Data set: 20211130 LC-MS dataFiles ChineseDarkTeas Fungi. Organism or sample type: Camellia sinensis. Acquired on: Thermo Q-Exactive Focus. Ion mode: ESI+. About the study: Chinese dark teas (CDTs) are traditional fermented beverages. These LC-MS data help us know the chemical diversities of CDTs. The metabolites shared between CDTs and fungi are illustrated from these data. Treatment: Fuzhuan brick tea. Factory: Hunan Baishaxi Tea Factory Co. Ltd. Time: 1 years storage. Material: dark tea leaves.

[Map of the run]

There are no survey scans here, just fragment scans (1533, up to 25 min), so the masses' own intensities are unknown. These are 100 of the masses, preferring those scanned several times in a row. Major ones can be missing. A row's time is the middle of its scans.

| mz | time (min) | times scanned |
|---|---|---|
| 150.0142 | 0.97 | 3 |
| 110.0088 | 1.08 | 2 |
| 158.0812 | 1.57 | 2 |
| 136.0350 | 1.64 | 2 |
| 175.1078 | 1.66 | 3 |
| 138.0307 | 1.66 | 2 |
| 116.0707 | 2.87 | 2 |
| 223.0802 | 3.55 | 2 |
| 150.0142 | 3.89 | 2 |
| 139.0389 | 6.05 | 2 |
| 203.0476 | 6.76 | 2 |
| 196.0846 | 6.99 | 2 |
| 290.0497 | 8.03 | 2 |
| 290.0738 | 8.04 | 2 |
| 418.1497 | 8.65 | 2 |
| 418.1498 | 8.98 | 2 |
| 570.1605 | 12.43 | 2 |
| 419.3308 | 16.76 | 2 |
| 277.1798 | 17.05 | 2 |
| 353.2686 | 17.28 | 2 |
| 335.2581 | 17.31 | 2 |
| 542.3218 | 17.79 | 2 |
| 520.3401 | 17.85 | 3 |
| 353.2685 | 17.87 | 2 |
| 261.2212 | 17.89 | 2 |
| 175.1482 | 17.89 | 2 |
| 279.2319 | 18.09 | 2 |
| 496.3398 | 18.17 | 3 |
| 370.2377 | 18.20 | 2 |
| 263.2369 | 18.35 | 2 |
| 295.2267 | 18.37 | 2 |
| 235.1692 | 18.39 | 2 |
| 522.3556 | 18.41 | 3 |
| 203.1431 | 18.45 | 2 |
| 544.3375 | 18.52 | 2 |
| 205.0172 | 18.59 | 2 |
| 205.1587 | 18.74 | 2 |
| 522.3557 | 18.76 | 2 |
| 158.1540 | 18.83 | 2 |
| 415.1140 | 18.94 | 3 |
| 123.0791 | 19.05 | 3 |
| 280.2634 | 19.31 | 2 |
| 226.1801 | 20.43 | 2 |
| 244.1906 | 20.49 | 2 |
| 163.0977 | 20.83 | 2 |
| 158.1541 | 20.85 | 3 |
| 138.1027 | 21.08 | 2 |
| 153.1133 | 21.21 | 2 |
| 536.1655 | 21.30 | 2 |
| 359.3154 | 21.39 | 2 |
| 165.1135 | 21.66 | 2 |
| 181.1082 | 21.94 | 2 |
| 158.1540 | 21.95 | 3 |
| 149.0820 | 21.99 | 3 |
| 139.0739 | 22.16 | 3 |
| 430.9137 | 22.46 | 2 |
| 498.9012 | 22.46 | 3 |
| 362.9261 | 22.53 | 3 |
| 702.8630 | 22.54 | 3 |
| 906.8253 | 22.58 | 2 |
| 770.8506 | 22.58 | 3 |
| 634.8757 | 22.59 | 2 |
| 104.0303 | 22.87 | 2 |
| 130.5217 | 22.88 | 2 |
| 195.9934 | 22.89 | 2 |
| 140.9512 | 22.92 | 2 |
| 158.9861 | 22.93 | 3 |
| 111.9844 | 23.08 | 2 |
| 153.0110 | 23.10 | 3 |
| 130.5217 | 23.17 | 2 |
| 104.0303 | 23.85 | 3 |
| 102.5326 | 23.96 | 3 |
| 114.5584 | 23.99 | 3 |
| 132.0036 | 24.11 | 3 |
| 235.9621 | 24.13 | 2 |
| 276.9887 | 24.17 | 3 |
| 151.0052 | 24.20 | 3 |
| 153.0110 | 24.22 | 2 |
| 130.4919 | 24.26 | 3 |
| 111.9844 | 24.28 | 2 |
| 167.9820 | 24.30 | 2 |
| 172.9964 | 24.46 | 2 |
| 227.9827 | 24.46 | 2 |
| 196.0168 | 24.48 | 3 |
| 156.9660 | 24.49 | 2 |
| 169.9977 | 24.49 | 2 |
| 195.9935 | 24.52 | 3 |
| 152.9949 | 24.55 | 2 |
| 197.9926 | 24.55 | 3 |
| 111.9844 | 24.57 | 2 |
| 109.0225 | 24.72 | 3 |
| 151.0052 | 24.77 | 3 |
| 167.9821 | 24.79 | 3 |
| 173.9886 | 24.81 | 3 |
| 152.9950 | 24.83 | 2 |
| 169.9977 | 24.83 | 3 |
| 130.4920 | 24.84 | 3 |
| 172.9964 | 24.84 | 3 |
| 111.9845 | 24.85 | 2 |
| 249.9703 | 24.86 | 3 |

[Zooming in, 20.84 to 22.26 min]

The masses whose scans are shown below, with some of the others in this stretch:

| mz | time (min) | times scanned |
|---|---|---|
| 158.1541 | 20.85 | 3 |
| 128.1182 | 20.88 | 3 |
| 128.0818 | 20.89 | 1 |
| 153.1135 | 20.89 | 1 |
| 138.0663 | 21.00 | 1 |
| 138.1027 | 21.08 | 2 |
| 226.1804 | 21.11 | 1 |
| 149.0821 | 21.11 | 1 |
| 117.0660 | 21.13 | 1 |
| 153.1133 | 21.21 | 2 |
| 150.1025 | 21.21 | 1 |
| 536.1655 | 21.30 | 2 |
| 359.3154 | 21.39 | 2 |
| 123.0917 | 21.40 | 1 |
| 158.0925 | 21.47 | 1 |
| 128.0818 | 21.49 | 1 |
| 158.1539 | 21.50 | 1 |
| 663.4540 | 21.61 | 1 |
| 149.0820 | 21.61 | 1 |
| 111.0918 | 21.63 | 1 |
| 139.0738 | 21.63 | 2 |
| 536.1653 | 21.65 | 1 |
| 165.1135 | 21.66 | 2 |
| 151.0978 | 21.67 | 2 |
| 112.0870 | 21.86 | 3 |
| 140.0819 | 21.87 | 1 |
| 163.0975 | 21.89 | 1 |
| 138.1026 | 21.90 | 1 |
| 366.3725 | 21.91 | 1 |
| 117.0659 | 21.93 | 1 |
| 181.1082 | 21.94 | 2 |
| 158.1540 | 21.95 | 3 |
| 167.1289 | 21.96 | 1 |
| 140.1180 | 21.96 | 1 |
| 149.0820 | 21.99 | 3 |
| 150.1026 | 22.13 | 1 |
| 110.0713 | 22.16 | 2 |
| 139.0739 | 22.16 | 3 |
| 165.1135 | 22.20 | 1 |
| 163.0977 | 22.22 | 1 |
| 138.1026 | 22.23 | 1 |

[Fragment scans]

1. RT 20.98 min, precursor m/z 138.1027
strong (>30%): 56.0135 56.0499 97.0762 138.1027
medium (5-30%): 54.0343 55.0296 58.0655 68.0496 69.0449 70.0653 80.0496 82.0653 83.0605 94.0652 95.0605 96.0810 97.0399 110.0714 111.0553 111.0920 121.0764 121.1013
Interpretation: Composition C7H12N3+; not identified further.
Peaks: 54.0343 C3H4N+ loss of C4H8N2; 55.0296 C2H3N2+ loss of C5H9N; 56.0499 C3H6N+ loss of C4H6N2; 58.0655 C3H8N+ loss of C4H4N2; 68.0496 C4H6N+ loss of C3H6N2; 69.0449 C3H5N2+ loss of C4H7N; 70.0653 C4H8N+ loss of C3H4N2; 80.0496 C5H6N+ loss of C2H6N2; 82.0653 C5H8N+ loss of C2H4N2; 83.0605 C4H7N2+ loss of C3H5N; 94.0652 C6H8N+ loss of CH4N2; 95.0605 C5H7N2+ loss of C2H5N; 96.0810 C6H10N+ loss of CH2N2; 97.0762 C5H9N2+ loss of C2H3N; 110.0714 C5H8N3+ loss of C2H4; 111.0920 C6H11N2+ loss of HCN; 121.0764 C7H9N2+ loss of NH3; 138.1027 C7H12N3+ (precursor)

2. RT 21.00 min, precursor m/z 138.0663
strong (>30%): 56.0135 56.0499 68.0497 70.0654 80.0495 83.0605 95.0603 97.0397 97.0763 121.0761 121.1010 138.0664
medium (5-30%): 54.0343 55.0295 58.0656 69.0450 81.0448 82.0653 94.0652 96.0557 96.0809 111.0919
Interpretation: Composition C6H8N3O+; not identified further.
Peaks: 54.0343 C3H4N+ loss of C3H4N2O; 55.0295 C2H3N2+ loss of C4H5NO; 56.0135 C2H2NO+ loss of C4H6N2; 56.0499 C3H6N+ loss of C3H2N2O; 68.0497 C4H6N+ loss of C2H2N2O; 69.0450 C3H5N2+ loss of C3H3NO; 70.0654 C4H8N+ loss of C2N2O; 80.0495 C5H6N+ loss of CH2N2O; 81.0448 C4H5N2+ loss of C2H3NO; 82.0653 C5H8N+ loss of CN2O; 83.0605 C4H7N2+ loss of C2HNO; 95.0603 C5H7N2+ loss of HNCO; 96.0557 C4H6N3+ loss of C2H2O; 97.0397 C4H5N2O+ loss of C2H3N; 138.0664 C6H8N3O+ (precursor)

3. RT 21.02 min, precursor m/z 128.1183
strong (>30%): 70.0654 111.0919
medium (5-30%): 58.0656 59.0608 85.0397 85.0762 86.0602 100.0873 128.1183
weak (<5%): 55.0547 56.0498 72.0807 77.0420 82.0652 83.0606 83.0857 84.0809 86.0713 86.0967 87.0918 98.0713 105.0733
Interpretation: Composition C6H14N3+; not identified further.
Peaks: 58.0656 C3H8N+ loss of C3H6N2; 59.0608 C2H7N2+ loss of C4H7N; 70.0654 C4H8N+ loss of C2H6N2; 85.0762 C4H9N2+ loss of C2H5N; 100.0873 C4H10N3+ loss of C2H4; 111.0919 C6H11N2+ loss of NH3; 128.1183 C6H14N3+ (precursor)
Structure candidates for C6H13N3 [M+H]+, most likely first: 0.10 3-(3-aminopropylamino)propanenitrile, N#CCCNCCCN; 0.06 (2-methyl-1,4,5,6-tetrahydropyrimidin-6-yl)methanamine, CC1=NCCC(CN)N1; 0.84 none of these

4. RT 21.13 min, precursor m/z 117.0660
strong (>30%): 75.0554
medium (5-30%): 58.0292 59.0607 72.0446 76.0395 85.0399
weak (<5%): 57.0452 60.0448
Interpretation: Ion C4H9N2O2+, likely [M+H]+ of C4H8N2O2; structure open.
Peaks: 57.0452 C2H5N2+ loss of C2H4O2; 58.0292 C2H4NO+ loss of C2H5NO; 59.0607 C2H7N2+ loss of C2H2O2; 60.0448 C2H6NO+ loss of C2H3NO; 72.0446 C3H6NO+ loss of CH3NO; 75.0554 C2H7N2O+ loss of C2H2O; 76.0395 C2H6NO2+ loss of C2H3N; 85.0399 C3H5N2O+ loss of CH4O
Structure candidates for C4H8N2O2 [M+H]+, most likely first: 0.08 N-[(Z)-methoxyiminomethyl]acetamide, CON=CNC(C)=O; 0.07 CC(=O)NNC(C)=O; 0.05 methyl N'-acetylcarbamimidate, COC(N)=NC(C)=O; 0.80 none of these

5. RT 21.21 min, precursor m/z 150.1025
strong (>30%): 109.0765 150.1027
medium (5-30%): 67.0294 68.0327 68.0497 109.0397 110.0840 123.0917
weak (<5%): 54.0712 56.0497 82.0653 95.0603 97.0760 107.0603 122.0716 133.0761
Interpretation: Composition C8H12N3+; not identified further.
Peaks: 67.0294 C3H3N2+ loss of C5H9N; 68.0497 C4H6N+ loss of C4H6N2; 82.0653 C5H8N+ loss of C3H4N2; 109.0765 C6H9N2+ loss of C2H3N; 122.0716 C6H8N3+ loss of C2H4; 123.0917 C7H11N2+ loss of HCN; 133.0761 C8H9N2+ loss of NH3; 150.1027 C8H12N3+ (precursor)

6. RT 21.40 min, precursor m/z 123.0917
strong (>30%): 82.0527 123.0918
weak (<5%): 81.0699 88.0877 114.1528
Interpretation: Ion C7H11N2+, likely [M+H]+ of C7H10N2; structure open.

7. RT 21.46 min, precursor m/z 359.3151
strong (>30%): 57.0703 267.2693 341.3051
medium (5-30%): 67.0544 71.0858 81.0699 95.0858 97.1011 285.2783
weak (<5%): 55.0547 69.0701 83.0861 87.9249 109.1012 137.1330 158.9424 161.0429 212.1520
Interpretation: Level 3: C21H42O4 | [M+H]+ | MG 18:0 or isomer. Branching and the place of the chain on the backbone are not determined.
Peaks: 55.0547 C4H7+; 57.0703 C4H9+; 67.0544 C5H7+; 69.0701 C5H9+; 71.0858 C5H11+; 81.0699 C6H9+; 83.0861 C6H11+; 95.0858 C7H11+; 97.1011 C7H13+; 109.1012 C8H13+; 137.1330 C10H17+; 267.2693 C18H35O+ loss of C3H8O3; 285.2783 C18H37O2+ loss of C3H6O2; 341.3051 C21H41O3+ loss of H2O

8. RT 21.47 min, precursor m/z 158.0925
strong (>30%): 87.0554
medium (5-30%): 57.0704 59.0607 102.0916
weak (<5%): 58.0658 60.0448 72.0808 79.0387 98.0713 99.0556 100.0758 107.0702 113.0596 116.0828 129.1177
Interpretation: Composition C6H12N3O2+; not identified further.
Peaks: 57.0704 C4H9+; 59.0607 C2H7N2+ loss of C4H5NO2; 87.0554 C3H7N2O+ loss of C3H5NO; 102.0916 C5H12NO+ loss of CN2O

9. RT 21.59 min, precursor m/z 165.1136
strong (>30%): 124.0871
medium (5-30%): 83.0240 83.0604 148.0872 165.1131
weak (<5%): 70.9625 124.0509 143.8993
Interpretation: Composition C8H13N4+; not identified further.
Peaks: 83.0604 C4H7N2+ loss of C4H6N2; 124.0871 C6H10N3+ loss of C2H3N; 148.0872 C8H10N3+ loss of NH3; 165.1131 C8H13N4+ (precursor)

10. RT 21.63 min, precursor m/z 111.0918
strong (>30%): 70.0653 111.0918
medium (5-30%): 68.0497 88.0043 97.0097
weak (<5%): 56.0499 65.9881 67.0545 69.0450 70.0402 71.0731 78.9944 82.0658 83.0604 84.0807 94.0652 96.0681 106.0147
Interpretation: Composition C6H11N2+; not identified further.
Peaks: 56.0499 C3H6N+ loss of C3H5N; 68.0497 C4H6N+ loss of C2H5N; 70.0653 C4H8N+ loss of C2H3N; 94.0652 C6H8N+ loss of NH3; 111.0918 C6H11N2+ (precursor)

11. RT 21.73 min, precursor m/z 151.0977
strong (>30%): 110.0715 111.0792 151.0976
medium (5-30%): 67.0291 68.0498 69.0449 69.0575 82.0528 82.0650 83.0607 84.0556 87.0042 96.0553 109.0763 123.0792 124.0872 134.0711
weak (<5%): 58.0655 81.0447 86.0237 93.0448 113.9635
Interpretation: Composition C7H11N4+; not identified further.
Peaks: 67.0291 C3H3N2+ loss of C4H8N2; 68.0498 C4H6N+ loss of C3H5N3; 69.0449 C3H5N2+ loss of C4H6N2; 81.0447 C4H5N2+ loss of C3H6N2; 82.0650 C5H8N+ loss of C2H3N3; 83.0607 C4H7N2+ loss of C3H4N2; 84.0556 C3H6N3+ loss of C4H5N; 96.0553 C4H6N3+ loss of C3H5N; 109.0763 C6H9N2+ loss of CH2N2; 110.0715 C5H8N3+ loss of C2H3N; 124.0872 C6H10N3+ loss of HCN; 134.0711 C7H8N3+ loss of NH3; 151.0976 C7H11N4+ (precursor)

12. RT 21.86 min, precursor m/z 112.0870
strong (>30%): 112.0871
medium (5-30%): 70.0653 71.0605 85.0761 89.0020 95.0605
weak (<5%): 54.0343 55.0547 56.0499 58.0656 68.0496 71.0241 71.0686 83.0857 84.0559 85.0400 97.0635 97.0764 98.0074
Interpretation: Composition C5H10N3+; not identified further.
Peaks: 54.0343 C3H4N+ loss of C2H6N2; 55.0547 C4H7+ loss of CH3N3; 58.0656 C3H8N+ loss of C2H2N2; 68.0496 C4H6N+ loss of CH4N2; 70.0653 C4H8N+ loss of CH2N2; 71.0605 C3H7N2+ loss of C2H3N; 84.0559 C3H6N3+ loss of C2H4; 85.0761 C4H9N2+ loss of HCN; 95.0605 C5H7N2+ loss of NH3; 112.0871 C5H10N3+ (precursor)

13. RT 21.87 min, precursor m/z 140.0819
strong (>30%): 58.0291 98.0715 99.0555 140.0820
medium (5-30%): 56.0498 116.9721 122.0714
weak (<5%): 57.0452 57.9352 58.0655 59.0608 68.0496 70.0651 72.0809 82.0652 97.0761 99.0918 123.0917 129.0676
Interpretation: Composition C6H10N3O+; not identified further.
Peaks: 56.0498 C3H6N+ loss of C3H4N2O; 57.0452 C2H5N2+ loss of C4H5NO; 58.0291 C2H4NO+ loss of C4H6N2; 82.0652 C5H8N+ loss of CH2N2O; 98.0715 C4H8N3+ loss of C2H2O; 99.0555 C4H7N2O+ loss of C2H3N; 122.0714 C6H8N3+ loss of H2O; 140.0820 C6H10N3O+ (precursor)

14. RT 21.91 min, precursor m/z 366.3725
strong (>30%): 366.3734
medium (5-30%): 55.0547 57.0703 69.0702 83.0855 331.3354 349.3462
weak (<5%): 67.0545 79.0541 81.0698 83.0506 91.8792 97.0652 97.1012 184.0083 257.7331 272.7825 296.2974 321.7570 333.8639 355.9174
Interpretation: Composition C24H48NO+; not identified further.
Peaks: 55.0547 C4H7+; 57.0703 C4H9+; 67.0545 C5H7+; 69.0702 C5H9+; 79.0541 C6H7+; 81.0698 C6H9+; 83.0855 C6H11+; 97.0652 C6H9O+; 97.1012 C7H13+; 331.3354 C24H43+ loss of H2O + NH3; 349.3462 C24H45O+ loss of NH3; 366.3734 C24H48NO+ (precursor)

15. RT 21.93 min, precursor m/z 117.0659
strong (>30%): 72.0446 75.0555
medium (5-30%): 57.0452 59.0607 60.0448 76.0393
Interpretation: Ion C4H9N2O2+, likely [M+H]+ of C4H8N2O2; structure open.
Peaks: 57.0452 C2H5N2+ loss of C2H4O2; 59.0607 C2H7N2+ loss of C2H2O2; 60.0448 C2H6NO+ loss of C2H3NO; 72.0446 C3H6NO+ loss of CH3NO; 75.0555 C2H7N2O+ loss of C2H2O; 76.0393 C2H6NO2+ loss of C2H3N
Structure candidates for C4H8N2O2 [M+H]+, most likely first: 0.08 N-[(Z)-methoxyiminomethyl]acetamide, CON=CNC(C)=O; 0.07 CC(=O)NNC(C)=O; 0.05 methyl N'-acetylcarbamimidate, COC(N)=NC(C)=O; 0.80 none of these

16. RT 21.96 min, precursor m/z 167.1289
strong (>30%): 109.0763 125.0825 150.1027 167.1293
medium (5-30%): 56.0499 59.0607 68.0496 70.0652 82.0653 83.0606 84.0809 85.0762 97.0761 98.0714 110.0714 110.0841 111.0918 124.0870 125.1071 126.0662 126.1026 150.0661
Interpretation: Composition C8H15N4+; not identified further.
Peaks: 56.0499 C3H6N+; 59.0607 C2H7N2+; 68.0496 C4H6N+ loss of C4H9N3; 70.0652 C4H8N+ loss of C4H7N3; 82.0653 C5H8N+ loss of C3H7N3; 83.0606 C4H7N2+ loss of C4H8N2; 84.0809 C5H10N+ loss of C3H5N3; 85.0762 C4H9N2+ loss of C4H6N2; 97.0761 C5H9N2+ loss of C3H6N2; 98.0714 C4H8N3+ loss of C4H7N; 109.0763 C6H9N2+ loss of C2H6N2; 110.0714 C5H8N3+ loss of C3H7N; 111.0918 C6H11N2+ loss of C2H4N2; 124.0870 C6H10N3+ loss of C2H5N; 125.0825 C5H9N4+ loss of C3H6; 125.1071 C7H13N2+ loss of CH2N2; 126.1026 C6H12N3+ loss of C2H3N; 150.1027 C8H12N3+ loss of NH3; 167.1293 C8H15N4+ (precursor)

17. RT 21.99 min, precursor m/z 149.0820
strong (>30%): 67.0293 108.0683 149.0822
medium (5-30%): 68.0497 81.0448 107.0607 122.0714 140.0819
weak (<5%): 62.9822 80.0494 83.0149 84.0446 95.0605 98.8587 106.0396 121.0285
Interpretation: Composition C7H9N4+; not identified further.
Peaks: 67.0293 C3H3N2+ loss of C4H6N2; 68.0497 C4H6N+ loss of C3H3N3; 81.0448 C4H5N2+ loss of C3H4N2; 95.0605 C5H7N2+ loss of C2H2N2; 107.0607 C6H7N2+ loss of CH2N2; 108.0683 C6H8N2+•; 122.0714 C6H8N3+ loss of HCN; 149.0822 C7H9N4+ (precursor)

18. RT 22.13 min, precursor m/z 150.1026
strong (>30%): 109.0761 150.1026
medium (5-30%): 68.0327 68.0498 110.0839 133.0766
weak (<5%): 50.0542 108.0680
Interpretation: Composition C8H12N3+; not identified further.
Peaks: 68.0498 C4H6N+ loss of C4H6N2; 108.0680 C6H8N2+•; 109.0761 C6H9N2+ loss of C2H3N; 133.0766 C8H9N2+ loss of NH3; 150.1026 C8H12N3+ (precursor)

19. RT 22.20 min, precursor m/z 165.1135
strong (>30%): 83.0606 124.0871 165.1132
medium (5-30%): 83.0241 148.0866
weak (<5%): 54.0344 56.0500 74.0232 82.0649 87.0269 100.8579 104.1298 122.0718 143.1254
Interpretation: Composition C8H13N4+; not identified further.
Peaks: 83.0606 C4H7N2+ loss of C4H6N2; 124.0871 C6H10N3+ loss of C2H3N; 148.0866 C8H10N3+ loss of NH3; 165.1132 C8H13N4+ (precursor)

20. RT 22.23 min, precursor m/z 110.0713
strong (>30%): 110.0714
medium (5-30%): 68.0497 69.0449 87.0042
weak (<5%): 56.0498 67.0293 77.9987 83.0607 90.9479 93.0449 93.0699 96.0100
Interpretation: Composition C5H8N3+; not identified further.
Peaks: 68.0497 C4H6N+ loss of CH2N2; 69.0449 C3H5N2+ loss of C2H3N; 83.0607 C4H7N2+ loss of HCN; 93.0449 C5H5N2+ loss of NH3; 110.0714 C5H8N3+ (precursor)

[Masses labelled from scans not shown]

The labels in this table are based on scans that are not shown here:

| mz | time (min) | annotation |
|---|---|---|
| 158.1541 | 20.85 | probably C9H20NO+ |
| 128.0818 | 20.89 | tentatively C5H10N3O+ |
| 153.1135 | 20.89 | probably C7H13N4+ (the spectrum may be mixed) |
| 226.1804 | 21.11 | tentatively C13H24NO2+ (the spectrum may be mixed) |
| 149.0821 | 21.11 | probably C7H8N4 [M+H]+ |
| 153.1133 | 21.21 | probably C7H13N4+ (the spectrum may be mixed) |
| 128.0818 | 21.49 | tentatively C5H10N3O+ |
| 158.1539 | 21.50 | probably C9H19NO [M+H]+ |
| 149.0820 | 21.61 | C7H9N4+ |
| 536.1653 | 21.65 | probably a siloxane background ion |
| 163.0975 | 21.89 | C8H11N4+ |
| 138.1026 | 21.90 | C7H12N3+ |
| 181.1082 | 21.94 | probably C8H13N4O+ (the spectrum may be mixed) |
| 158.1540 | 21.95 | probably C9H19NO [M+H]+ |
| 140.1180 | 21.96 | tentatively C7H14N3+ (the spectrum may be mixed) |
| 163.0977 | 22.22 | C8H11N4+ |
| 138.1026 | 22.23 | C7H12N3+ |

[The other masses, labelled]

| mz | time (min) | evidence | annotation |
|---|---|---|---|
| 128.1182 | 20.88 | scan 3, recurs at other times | C6H14N3+ (perhaps background, or a peak's tail) |
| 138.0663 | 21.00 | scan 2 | C6H8N3O+ |
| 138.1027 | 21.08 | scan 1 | C7H12N3+ |
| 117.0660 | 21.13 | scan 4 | probably C4H8N2O2 [M+H]+ |
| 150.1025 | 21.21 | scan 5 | C8H12N3+ |
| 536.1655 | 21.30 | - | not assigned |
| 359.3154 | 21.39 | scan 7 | tentatively MG 18:0 or an isomer, C21H42O4 [M+H]+ |
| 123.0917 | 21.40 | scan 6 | probably C7H10N2 [M+H]+ |
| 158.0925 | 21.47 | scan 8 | C6H12N3O2+ |
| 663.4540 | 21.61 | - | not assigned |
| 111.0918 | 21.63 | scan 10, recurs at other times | C6H11N2+ (perhaps background, or a peak's tail) |
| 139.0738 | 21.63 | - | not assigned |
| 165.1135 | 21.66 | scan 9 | C8H13N4+ |
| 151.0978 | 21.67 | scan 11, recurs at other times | C7H11N4+ (perhaps background, or a peak's tail) |
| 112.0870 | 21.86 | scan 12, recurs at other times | C5H10N3+ (perhaps background, or a peak's tail) |
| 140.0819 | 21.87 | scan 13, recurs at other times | C6H10N3O+ (perhaps background, or a peak's tail) |
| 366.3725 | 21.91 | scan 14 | C24H48NO+ |
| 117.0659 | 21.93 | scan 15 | probably C4H8N2O2 [M+H]+ |
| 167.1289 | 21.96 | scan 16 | C8H15N4+ |
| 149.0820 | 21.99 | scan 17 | C7H9N4+ |
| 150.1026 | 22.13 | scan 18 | C8H12N3+ |
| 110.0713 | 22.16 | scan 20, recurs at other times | C5H8N3+ (perhaps background, or a peak's tail) |
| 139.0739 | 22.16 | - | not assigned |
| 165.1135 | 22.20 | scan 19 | C8H13N4+ |